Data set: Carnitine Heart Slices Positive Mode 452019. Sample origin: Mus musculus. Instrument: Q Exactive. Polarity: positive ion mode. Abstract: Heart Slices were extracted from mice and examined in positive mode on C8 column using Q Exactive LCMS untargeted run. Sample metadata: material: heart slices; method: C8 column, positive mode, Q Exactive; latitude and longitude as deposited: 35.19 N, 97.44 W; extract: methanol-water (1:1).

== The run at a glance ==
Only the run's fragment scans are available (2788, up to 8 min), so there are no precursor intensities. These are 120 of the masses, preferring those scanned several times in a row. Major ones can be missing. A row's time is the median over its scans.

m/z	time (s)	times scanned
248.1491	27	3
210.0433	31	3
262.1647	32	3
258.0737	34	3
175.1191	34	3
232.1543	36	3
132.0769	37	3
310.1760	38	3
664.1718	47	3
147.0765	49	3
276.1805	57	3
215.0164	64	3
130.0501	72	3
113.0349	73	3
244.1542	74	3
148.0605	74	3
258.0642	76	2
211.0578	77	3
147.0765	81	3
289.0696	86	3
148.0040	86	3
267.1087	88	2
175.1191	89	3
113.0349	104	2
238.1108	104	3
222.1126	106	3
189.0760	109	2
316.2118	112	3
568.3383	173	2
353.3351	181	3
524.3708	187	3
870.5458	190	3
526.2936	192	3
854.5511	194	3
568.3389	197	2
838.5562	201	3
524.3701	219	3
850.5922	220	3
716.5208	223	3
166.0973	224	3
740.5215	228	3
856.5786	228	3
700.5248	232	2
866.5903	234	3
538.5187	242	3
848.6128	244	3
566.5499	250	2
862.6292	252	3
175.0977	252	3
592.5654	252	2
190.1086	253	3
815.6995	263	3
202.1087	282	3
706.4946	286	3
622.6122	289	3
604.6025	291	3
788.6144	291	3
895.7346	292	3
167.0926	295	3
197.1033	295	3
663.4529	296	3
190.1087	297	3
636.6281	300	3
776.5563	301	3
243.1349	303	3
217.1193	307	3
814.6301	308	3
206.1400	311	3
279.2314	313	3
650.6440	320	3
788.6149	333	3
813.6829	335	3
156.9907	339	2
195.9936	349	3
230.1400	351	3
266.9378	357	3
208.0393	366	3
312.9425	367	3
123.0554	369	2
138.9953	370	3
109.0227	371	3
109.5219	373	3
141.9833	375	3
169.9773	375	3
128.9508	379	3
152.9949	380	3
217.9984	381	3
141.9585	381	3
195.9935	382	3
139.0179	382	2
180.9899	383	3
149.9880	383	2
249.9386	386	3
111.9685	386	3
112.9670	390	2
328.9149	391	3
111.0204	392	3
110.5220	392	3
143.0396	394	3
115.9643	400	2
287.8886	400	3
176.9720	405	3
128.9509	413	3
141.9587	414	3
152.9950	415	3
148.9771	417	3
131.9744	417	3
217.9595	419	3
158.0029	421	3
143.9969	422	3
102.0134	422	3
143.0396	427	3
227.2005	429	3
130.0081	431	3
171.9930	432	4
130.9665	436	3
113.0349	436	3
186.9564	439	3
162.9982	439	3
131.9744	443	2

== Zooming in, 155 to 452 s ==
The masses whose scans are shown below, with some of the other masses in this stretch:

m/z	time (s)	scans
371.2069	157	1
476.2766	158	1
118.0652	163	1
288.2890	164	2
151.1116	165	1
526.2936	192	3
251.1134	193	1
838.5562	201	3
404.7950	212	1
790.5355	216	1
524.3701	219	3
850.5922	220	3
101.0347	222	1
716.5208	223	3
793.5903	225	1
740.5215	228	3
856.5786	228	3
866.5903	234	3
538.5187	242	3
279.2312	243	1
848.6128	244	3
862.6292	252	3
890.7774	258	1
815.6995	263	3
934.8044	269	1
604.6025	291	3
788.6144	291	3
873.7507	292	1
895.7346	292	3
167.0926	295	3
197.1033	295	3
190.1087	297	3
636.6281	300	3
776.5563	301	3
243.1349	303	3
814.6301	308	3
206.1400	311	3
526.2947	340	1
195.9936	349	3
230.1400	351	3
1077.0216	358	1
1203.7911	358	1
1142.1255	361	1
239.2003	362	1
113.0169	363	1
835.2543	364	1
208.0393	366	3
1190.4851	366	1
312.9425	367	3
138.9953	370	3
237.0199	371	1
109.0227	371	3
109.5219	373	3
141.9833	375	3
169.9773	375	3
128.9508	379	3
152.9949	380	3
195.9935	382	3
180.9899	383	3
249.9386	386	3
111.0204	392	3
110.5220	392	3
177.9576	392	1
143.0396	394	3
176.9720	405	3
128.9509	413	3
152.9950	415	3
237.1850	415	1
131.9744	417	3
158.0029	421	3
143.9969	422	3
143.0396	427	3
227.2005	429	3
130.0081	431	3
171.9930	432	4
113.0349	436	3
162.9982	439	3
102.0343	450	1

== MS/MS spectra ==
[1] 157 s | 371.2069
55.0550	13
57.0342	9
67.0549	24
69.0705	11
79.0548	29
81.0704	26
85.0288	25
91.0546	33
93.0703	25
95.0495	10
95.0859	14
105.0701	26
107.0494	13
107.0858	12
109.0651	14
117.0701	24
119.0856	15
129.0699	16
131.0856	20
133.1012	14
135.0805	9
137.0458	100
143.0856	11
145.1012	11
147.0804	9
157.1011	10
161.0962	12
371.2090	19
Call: Ranked ion formulas (unconfirmed): C20H27N4O3+ 0.50. Top candidate: [M+H]+ of C20H26N4O3. Under C20H27N4O3+: fragment formulas: 161.0962 C11H13O+, 157.1011 C12H13+, 147.0804 C10H11O+, 145.1012 C11H13+, 143.0856 C11H11+, 137.0458 C5H5N4O+, 135.0805 C9H11O+, 133.1012 C10H13+, 131.0856 C10H11+, 129.0699 C10H9+, 119.0856 C9H11+, 117.0701 C9H9+, 109.0651 C7H9O+, 107.0858 C8H11+, 107.0494 C7H7O+, 105.0701 C8H9+, 95.0859 C7H11+, 95.0495 C6H7O+, 93.0703 C7H9+, 91.0546 C7H7+, 85.0288 C4H5O2+, 81.0704 C6H9+, 79.0548 C6H7+, 69.0705 C5H9+, 67.0549 C5H7+, 57.0342 C3H5O+, 55.0550 C4H7+.

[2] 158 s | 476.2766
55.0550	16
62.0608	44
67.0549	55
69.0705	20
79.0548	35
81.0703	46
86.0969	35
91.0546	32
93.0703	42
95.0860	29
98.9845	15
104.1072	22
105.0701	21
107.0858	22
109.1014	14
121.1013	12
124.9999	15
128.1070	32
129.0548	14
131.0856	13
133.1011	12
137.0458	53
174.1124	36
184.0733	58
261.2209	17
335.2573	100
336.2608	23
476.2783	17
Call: Composition C23H43NO7P+; not identified further. (p = 0.99). Class: Glycerophospholipids.
Peak assignments:
- 476.2783 precursor
- 261.2209 C18H29O+
- 184.0733 C5H15NO4P+
- 174.1124 C8H16NO3+
- 133.1011 C10H13+
- 131.0856 C10H11+
- 129.0548 C6H9O3+
- 128.1070 C7H14NO+
- 124.9999 C2H6O4P+
- 121.1013 C9H13+
- 109.1014 C8H13+
- 107.0858 C8H11+
- 105.0701 C8H9+
- 104.1072 C5H14NO+
- 98.9845 H4O4P+
- 95.0860 C7H11+
- 93.0703 C7H9+
- 91.0546 C7H7+
- 86.0969 C5H12N+
- 81.0703 C6H9+
- 79.0548 C6H7+
- 69.0705 C5H9+
- 67.0549 C5H7+
- 62.0608 C2H8NO+
- 55.0550 C4H7+

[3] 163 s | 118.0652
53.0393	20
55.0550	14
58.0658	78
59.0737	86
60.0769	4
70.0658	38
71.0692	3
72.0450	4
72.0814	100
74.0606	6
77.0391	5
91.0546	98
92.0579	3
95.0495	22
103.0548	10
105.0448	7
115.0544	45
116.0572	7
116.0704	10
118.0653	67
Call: Composition C8H8N+; not identified further.

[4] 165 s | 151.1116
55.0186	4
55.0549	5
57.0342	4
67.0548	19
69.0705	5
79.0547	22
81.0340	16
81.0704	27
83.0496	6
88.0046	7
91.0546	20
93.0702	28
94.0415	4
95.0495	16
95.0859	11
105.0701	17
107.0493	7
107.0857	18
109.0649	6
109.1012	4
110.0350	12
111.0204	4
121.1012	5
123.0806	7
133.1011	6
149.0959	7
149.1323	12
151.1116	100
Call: C10H15O+; most likely C10H14O as [M+H]+. No structure assigned. (p = 0.87).
Peak assignments:
- 151.1116 precursor
- 133.1011 C10H13+ (H2O lost)
- 123.0806 C8H11O+ (C2H4 lost)
- 121.1012 C9H13+ (CH2O lost)
- 109.1012 C8H13+ (C2H2O lost)
- 109.0649 C7H9O+ (C3H6 lost)
- 107.0857 C8H11+ (C2H4O lost)
- 107.0493 C7H7O+ (C3H8 lost)
- 105.0701 C8H9+ (C2H6O lost)
- 95.0859 C7H11+ (C3H4O lost)
- 95.0495 C6H7O+ (C4H8 lost)
- 94.0415 C6H6O+•
- 93.0702 C7H9+ (C3H6O lost)
- 91.0546 C7H7+ (C3H8O lost)
- 83.0496 C5H7O+ (C5H8 lost)
- 81.0704 C6H9+ (C4H6O lost)
- 81.0340 C5H5O+ (C5H10 lost)
- 79.0547 C6H7+ (C4H8O lost)
- 69.0705 C5H9+ (C5H6O lost)
- 67.0548 C5H7+ (C5H8O lost)
- 57.0342 C3H5O+ (C7H10 lost)
- 55.0549 C4H7+ (C6H8O lost)
- 55.0186 C3H3O+ (C7H12 lost)

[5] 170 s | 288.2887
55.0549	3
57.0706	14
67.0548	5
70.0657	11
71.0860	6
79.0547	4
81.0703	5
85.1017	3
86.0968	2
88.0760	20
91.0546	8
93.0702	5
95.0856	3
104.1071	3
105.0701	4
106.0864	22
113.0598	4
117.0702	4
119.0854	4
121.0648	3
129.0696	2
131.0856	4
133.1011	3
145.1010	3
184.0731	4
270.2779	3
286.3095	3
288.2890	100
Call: Best ion formula, uncertain: C17H38NO2+. (p = 0.84).
Peak assignments:
- 288.2890 precursor
- 106.0864 C4H12NO2+
- 104.1071 C5H14NO+
- 95.0856 C7H11+
- 93.0702 C7H9+
- 88.0760 C4H10NO+
- 86.0968 C5H12N+
- 85.1017 C6H13+
- 81.0703 C6H9+
- 79.0547 C6H7+
- 71.0860 C5H11+
- 70.0657 C4H8N+
- 67.0548 C5H7+
- 57.0706 C4H9+
- 55.0549 C4H7+
Structure candidates for C17H34O2 [M+NH4]+, most likely first:
- Methyl hexadecanoate, CCCCCCCCCCCCCCCC(=O)OC 23%
- FA 17:0, CCCCCCCCCCCCCCCCC(=O)O 6%
- not listed 71%

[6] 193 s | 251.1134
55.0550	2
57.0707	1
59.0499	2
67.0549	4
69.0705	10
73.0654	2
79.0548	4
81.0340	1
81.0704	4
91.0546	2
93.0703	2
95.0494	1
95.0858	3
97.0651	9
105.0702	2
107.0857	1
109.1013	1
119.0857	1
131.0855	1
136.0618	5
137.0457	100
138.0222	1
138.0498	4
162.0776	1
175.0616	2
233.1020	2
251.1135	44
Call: C11H15N4O3+; most likely C11H14N4O3 as [M+H]+. No structure assigned. (p = 0.74).
Peak assignments:
- 251.1135 precursor
- 137.0457 C5H5N4O+
- 97.0651 C6H9O+
- 69.0705 C5H9+

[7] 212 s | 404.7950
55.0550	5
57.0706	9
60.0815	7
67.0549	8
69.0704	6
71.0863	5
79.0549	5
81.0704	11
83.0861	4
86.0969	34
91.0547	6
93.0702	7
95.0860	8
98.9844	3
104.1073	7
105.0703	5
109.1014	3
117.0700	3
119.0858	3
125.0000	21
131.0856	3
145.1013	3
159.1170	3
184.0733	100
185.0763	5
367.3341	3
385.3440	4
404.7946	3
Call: Low-mass fragments fit 104.1073 C5H14NO+, 95.0860 C7H11+, 93.0702 C7H9+, 91.0547 C7H7+, 86.0969 C5H12N+, 81.0704 C6H9+, 79.0549 C6H7+, 71.0863 C5H11+, 69.0704 C5H9+, 67.0549 C5H7+, 60.0815 C3H10N+, 57.0706 C4H9+, 55.0550 C4H7+.

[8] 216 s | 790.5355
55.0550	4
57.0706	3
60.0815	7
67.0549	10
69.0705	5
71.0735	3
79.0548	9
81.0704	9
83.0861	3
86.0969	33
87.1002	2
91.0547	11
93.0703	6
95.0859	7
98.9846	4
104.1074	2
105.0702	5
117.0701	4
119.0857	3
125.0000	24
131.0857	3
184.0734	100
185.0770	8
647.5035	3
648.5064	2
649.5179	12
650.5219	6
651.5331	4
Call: Best ion formula, uncertain: C45H77NO8P+. (p = 0.86).
Peak assignments:
- 184.0734 C5H15NO4P+
- 125.0000 C2H6O4P+
- 105.0702 C8H9+
- 95.0859 C7H11+
- 93.0703 C7H9+
- 91.0547 C7H7+
- 86.0969 C5H12N+
- 81.0704 C6H9+
- 79.0548 C6H7+
- 69.0705 C5H9+
- 67.0549 C5H7+
- 60.0815 C3H10N+

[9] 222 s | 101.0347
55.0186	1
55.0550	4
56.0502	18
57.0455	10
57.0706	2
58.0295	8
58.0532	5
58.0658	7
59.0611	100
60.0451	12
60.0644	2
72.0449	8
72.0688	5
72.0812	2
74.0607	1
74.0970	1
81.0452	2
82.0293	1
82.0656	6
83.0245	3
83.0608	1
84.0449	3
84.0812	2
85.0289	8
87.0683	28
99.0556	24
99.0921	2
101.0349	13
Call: C3H5N2O2+; most likely C3H4N2O2 as [M+H]+. No structure assigned. Some main peaks are unassigned, so the spectrum may be mixed.

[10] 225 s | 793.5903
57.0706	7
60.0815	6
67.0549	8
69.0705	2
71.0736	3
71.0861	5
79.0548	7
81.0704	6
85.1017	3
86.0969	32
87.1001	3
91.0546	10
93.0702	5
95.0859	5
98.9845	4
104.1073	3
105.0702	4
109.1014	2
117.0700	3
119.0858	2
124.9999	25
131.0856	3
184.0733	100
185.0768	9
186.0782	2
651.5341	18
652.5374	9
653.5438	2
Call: Low-mass fragments fit 95.0859 C7H11+, 91.0546 C7H7+, 86.0969 C5H12N+, 81.0704 C6H9+, 79.0548 C6H7+, 67.0549 C5H7+, 60.0815 C3H10N+, 57.0706 C4H9+.

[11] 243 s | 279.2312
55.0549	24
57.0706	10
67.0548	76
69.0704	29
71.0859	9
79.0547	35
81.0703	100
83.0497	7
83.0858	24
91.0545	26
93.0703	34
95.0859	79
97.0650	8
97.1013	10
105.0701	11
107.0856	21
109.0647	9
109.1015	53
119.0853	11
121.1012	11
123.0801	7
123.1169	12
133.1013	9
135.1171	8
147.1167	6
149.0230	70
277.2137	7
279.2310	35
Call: Tentatively the lipid FA 18:2;O (C18H32O3, [M+H-H2O]+). (p = 0.54).
Peak assignments:
- 279.2310 precursor
- 147.1167 C11H15+
- 135.1171 C10H15+
- 133.1013 C10H13+
- 123.1169 C9H15+
- 123.0801 C8H11O+
- 121.1012 C9H13+
- 119.0853 C9H11+
- 109.1015 C8H13+
- 109.0647 C7H9O+
- 107.0856 C8H11+
- 105.0701 C8H9+
- 97.1013 C7H13+
- 97.0650 C6H9O+
- 95.0859 C7H11+
- 93.0703 C7H9+
- 91.0545 C7H7+
- 83.0858 C6H11+
- 83.0497 C5H7O+
- 81.0703 C6H9+
- 79.0547 C6H7+
- 71.0859 C5H11+
- 69.0704 C5H9+
- 67.0548 C5H7+
- 57.0706 C4H9+
- 55.0549 C4H7+

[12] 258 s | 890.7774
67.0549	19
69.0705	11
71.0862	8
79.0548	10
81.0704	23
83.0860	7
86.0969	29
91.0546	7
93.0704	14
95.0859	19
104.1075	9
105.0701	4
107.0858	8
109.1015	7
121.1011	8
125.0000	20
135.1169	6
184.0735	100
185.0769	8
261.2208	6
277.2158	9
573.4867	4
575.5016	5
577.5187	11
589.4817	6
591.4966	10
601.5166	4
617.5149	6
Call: Low-mass fragments fit 135.1169 C10H15+, 121.1011 C9H13+, 109.1015 C8H13+, 107.0858 C8H11+, 104.1075 C5H14NO+, 95.0859 C7H11+, 93.0704 C7H9+, 91.0546 C7H7+, 86.0969 C5H12N+, 83.0860 C6H11+, 81.0704 C6H9+, 79.0548 C6H7+, 71.0862 C5H11+, 69.0705 C5H9+, 67.0549 C5H7+.

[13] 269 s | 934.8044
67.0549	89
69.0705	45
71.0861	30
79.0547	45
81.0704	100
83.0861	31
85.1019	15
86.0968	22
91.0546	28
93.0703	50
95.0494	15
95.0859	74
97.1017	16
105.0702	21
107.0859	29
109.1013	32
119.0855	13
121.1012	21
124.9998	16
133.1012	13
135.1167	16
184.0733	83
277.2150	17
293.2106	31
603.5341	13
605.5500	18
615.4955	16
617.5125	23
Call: Low-mass fragments fit 135.1167 C10H15+, 133.1012 C10H13+, 121.1012 C9H13+, 119.0855 C9H11+, 109.1013 C8H13+, 107.0859 C8H11+, 105.0702 C8H9+, 97.1017 C7H13+, 95.0859 C7H11+, 95.0494 C6H7O+, 93.0703 C7H9+, 91.0546 C7H7+, 86.0968 C5H12N+, 85.1019 C6H13+, 83.0861 C6H11+, 81.0704 C6H9+, 79.0547 C6H7+, 71.0861 C5H11+, 69.0705 C5H9+, 67.0549 C5H7+.

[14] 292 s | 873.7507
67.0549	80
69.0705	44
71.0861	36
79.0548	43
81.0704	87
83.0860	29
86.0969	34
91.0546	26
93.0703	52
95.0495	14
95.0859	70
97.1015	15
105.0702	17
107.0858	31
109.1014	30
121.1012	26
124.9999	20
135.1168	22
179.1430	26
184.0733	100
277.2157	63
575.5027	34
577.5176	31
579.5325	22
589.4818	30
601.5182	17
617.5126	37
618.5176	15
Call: Low-mass fragments fit 135.1168 C10H15+, 121.1012 C9H13+, 109.1014 C8H13+, 107.0858 C8H11+, 105.0702 C8H9+, 97.1015 C7H13+, 95.0859 C7H11+, 95.0495 C6H7O+, 93.0703 C7H9+, 91.0546 C7H7+, 86.0969 C5H12N+, 83.0860 C6H11+, 81.0704 C6H9+, 79.0548 C6H7+, 71.0861 C5H11+, 69.0705 C5H9+, 67.0549 C5H7+.

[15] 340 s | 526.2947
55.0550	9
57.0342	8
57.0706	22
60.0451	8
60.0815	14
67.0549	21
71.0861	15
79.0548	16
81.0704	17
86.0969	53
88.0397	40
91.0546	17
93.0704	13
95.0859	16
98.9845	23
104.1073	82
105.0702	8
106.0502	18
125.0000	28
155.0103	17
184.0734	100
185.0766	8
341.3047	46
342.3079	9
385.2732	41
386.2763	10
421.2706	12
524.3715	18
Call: Low-mass fragments fit 106.0502 C3H8NO3+, 105.0702 C8H9+, 104.1073 C5H14NO+, 95.0859 C7H11+, 93.0704 C7H9+, 91.0546 C7H7+, 88.0397 C3H6NO2+, 86.0969 C5H12N+, 81.0704 C6H9+, 79.0548 C6H7+, 71.0861 C5H11+, 67.0549 C5H7+, 60.0815 C3H10N+, 60.0451 C2H6NO+, 57.0706 C4H9+, 57.0342 C3H5O+, 55.0550 C4H7+.

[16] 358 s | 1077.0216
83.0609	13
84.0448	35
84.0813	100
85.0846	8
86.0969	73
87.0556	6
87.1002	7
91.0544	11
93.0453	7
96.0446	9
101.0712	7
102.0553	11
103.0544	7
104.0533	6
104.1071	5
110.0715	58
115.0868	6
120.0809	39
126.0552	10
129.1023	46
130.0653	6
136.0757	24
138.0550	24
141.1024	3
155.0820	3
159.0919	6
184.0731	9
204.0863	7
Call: Low-mass fragments fit 159.0919 C10H11N2+, 130.0653 C9H8N+, 126.0552 C6H8NO2+, 120.0809 C8H10N+, 115.0868 C5H11N2O+, 110.0715 C5H8N3+, 104.1071 C5H14NO+, 103.0544 C8H7+, 102.0553 C4H8NO2+, 101.0712 C4H9N2O+, 96.0446 C5H6NO+, 93.0453 C5H5N2+, 91.0544 C7H7+, 87.0556 C3H7N2O+, 86.0969 C5H12N+, 84.0813 C5H10N+, 84.0448 C4H6NO+, 83.0609 C4H7N2+.

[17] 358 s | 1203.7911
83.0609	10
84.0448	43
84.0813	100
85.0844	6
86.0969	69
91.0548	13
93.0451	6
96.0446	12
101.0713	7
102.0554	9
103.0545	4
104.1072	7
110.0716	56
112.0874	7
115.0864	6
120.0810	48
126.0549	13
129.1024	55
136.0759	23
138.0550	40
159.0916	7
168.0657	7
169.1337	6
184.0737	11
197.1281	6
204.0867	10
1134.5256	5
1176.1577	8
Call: Low-mass fragments fit 159.0916 C10H11N2+, 120.0810 C8H10N+, 115.0864 C5H11N2O+, 110.0716 C5H8N3+, 104.1072 C5H14NO+, 102.0554 C4H8NO2+, 101.0713 C4H9N2O+, 96.0446 C5H6NO+, 93.0451 C5H5N2+, 91.0548 C7H7+, 86.0969 C5H12N+, 84.0813 C5H10N+, 84.0448 C4H6NO+, 83.0609 C4H7N2+.

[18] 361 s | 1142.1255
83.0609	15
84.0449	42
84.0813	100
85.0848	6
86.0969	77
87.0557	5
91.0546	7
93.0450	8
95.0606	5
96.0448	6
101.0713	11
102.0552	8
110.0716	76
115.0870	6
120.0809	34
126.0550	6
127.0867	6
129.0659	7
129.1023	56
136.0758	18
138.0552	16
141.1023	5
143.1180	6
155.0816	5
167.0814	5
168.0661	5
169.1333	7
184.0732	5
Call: Low-mass fragments fit 138.0552 C7H8NO2+, 129.0659 C5H9N2O2+, 120.0809 C8H10N+, 115.0870 C5H11N2O+, 110.0716 C5H8N3+, 102.0552 C4H8NO2+, 101.0713 C4H9N2O+, 96.0448 C5H6NO+, 95.0606 C5H7N2+, 93.0450 C5H5N2+, 91.0546 C7H7+, 86.0969 C5H12N+, 84.0813 C5H10N+, 84.0449 C4H6NO+, 83.0609 C4H7N2+.

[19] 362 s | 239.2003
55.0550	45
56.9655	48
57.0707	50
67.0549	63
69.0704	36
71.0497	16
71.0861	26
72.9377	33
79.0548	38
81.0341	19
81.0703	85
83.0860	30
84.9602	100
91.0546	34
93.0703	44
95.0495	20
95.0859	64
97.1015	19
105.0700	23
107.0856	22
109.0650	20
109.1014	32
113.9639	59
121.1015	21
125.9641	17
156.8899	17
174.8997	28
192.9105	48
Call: Composition C15H27O2+; not identified further. (p = 0.99).
Peak assignments:
- 121.1015 C9H13+
- 109.1014 C8H13+
- 109.0650 C7H9O+
- 107.0856 C8H11+
- 105.0700 C8H9+
- 97.1015 C7H13+
- 95.0859 C7H11+
- 95.0495 C6H7O+
- 93.0703 C7H9+
- 91.0546 C7H7+
- 83.0860 C6H11+
- 81.0703 C6H9+
- 81.0341 C5H5O+
- 79.0548 C6H7+
- 71.0861 C5H11+
- 71.0497 C4H7O+
- 69.0704 C5H9+
- 67.0549 C5H7+
- 57.0707 C4H9+
- 55.0550 C4H7+

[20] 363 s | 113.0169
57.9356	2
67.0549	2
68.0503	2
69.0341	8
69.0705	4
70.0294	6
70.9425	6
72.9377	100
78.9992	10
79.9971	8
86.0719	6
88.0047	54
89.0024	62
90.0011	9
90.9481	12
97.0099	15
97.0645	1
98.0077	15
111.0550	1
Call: Unknown.

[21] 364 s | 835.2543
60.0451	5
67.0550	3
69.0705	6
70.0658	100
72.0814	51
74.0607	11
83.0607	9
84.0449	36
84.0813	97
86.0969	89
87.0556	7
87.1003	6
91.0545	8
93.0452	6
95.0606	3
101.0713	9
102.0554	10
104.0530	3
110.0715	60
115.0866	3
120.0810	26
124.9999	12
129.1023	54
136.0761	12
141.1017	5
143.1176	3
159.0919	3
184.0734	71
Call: Low-mass fragments fit 136.0761 C8H10NO+, 120.0810 C8H10N+, 110.0715 C5H8N3+, 102.0554 C4H8NO2+, 101.0713 C4H9N2O+, 93.0452 C5H5N2+, 91.0545 C7H7+, 87.0556 C3H7N2O+, 86.0969 C5H12N+, 84.0813 C5H10N+, 84.0449 C4H6NO+, 83.0607 C4H7N2+, 74.0607 C3H8NO+, 72.0814 C4H10N+, 70.0658 C4H8N+, 69.0705 C5H9+, 60.0451 C2H6NO+.

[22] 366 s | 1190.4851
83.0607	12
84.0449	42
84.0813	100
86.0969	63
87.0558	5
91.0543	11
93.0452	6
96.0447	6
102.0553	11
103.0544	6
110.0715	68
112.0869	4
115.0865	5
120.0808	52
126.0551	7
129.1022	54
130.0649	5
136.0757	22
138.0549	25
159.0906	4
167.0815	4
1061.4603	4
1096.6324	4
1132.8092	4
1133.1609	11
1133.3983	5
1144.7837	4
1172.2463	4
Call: Low-mass fragments fit 120.0808 C8H10N+, 110.0715 C5H8N3+, 103.0544 C8H7+, 102.0553 C4H8NO2+, 96.0447 C5H6NO+, 93.0452 C5H5N2+, 91.0543 C7H7+, 87.0558 C3H7N2O+, 86.0969 C5H12N+, 84.0813 C5H10N+, 84.0449 C4H6NO+, 83.0607 C4H7N2+.

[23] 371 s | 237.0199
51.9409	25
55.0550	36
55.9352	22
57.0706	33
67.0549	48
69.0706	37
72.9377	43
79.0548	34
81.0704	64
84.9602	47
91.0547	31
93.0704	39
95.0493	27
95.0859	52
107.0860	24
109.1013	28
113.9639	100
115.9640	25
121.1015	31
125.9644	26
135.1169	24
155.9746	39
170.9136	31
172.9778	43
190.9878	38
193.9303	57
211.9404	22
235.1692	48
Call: Reads as inorganic or metal-containing ion. (p = 0.80)

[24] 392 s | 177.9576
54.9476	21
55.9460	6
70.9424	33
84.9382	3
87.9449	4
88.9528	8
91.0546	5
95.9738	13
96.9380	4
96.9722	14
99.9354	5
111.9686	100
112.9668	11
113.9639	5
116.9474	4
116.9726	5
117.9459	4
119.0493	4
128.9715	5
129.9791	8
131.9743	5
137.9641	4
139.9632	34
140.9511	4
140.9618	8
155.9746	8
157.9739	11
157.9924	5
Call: Reads as inorganic or metal-containing ion. (p = 0.80)

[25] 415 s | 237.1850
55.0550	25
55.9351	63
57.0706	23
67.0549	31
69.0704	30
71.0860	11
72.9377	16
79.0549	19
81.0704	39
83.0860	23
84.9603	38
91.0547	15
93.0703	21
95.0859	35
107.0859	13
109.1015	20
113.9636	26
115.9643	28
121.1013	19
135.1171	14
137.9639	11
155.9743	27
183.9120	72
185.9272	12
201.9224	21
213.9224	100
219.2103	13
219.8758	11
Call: Best ion formula, uncertain: C15H25O2+. Some main peaks are unassigned, so the spectrum may be mixed.

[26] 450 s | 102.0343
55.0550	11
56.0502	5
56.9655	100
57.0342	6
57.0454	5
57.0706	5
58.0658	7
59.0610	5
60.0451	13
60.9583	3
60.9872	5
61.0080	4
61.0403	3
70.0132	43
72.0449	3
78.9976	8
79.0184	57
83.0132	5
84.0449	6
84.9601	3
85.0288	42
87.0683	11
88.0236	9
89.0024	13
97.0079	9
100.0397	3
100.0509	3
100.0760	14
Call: Unknown.

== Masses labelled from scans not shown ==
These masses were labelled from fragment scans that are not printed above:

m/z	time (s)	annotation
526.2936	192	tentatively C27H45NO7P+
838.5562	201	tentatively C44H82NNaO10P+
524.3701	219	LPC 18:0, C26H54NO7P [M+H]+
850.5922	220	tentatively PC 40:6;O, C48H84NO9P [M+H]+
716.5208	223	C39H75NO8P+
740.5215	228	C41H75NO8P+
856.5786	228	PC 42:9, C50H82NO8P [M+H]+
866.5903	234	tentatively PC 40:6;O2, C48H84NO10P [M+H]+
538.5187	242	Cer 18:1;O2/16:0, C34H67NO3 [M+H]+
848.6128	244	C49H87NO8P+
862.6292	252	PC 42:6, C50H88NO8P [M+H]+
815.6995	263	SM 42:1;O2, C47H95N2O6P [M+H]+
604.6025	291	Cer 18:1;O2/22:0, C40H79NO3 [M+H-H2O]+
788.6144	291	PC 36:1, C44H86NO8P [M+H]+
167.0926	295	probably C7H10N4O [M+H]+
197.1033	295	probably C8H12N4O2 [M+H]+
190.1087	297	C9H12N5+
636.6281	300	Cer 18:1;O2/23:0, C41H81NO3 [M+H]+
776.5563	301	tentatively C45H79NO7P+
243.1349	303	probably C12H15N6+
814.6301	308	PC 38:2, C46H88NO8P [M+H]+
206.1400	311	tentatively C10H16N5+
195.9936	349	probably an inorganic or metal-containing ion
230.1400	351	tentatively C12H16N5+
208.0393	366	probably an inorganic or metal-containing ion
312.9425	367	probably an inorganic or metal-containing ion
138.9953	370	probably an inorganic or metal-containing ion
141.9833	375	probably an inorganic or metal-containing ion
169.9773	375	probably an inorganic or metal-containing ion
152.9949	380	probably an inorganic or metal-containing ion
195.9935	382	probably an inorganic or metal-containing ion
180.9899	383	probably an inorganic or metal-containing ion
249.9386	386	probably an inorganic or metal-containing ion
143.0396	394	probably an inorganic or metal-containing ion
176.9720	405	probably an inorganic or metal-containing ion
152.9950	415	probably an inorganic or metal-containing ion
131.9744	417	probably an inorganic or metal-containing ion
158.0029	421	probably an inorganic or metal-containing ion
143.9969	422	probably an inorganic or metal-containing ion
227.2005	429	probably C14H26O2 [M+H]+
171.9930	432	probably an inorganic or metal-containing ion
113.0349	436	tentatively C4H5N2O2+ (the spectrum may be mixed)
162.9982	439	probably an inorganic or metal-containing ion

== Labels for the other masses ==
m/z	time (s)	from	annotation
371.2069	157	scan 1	no label
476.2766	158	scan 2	C23H43NO7P+
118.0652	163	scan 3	probably C8H8N+
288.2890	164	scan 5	tentatively C17H38NO2+
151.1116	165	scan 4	probably C10H14O [M+H]+
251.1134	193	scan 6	probably C11H14N4O3 [M+H]+
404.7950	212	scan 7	no label
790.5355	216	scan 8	tentatively C45H77NO8P+
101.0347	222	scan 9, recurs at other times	probably C3H4N2O2 [M+H]+ (the spectrum may be mixed) (perhaps background, or a peak's tail)
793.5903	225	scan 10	no label
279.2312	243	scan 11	tentatively FA 18:2;O, C18H32O3 [M+H-H2O]+
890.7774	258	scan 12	no label
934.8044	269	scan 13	no label
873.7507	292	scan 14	no label
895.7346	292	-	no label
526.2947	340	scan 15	no label
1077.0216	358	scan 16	no label
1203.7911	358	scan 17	no label
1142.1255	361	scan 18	no label
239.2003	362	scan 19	C15H27O2+
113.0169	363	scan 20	no label
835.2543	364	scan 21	no label
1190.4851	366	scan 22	no label
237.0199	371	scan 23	probably an inorganic or metal-containing ion
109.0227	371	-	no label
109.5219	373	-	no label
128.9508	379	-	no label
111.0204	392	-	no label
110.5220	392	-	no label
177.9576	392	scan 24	probably an inorganic or metal-containing ion
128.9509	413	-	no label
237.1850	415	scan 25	tentatively C15H25O2+ (the spectrum may be mixed)
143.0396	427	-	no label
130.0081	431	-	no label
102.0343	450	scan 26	no label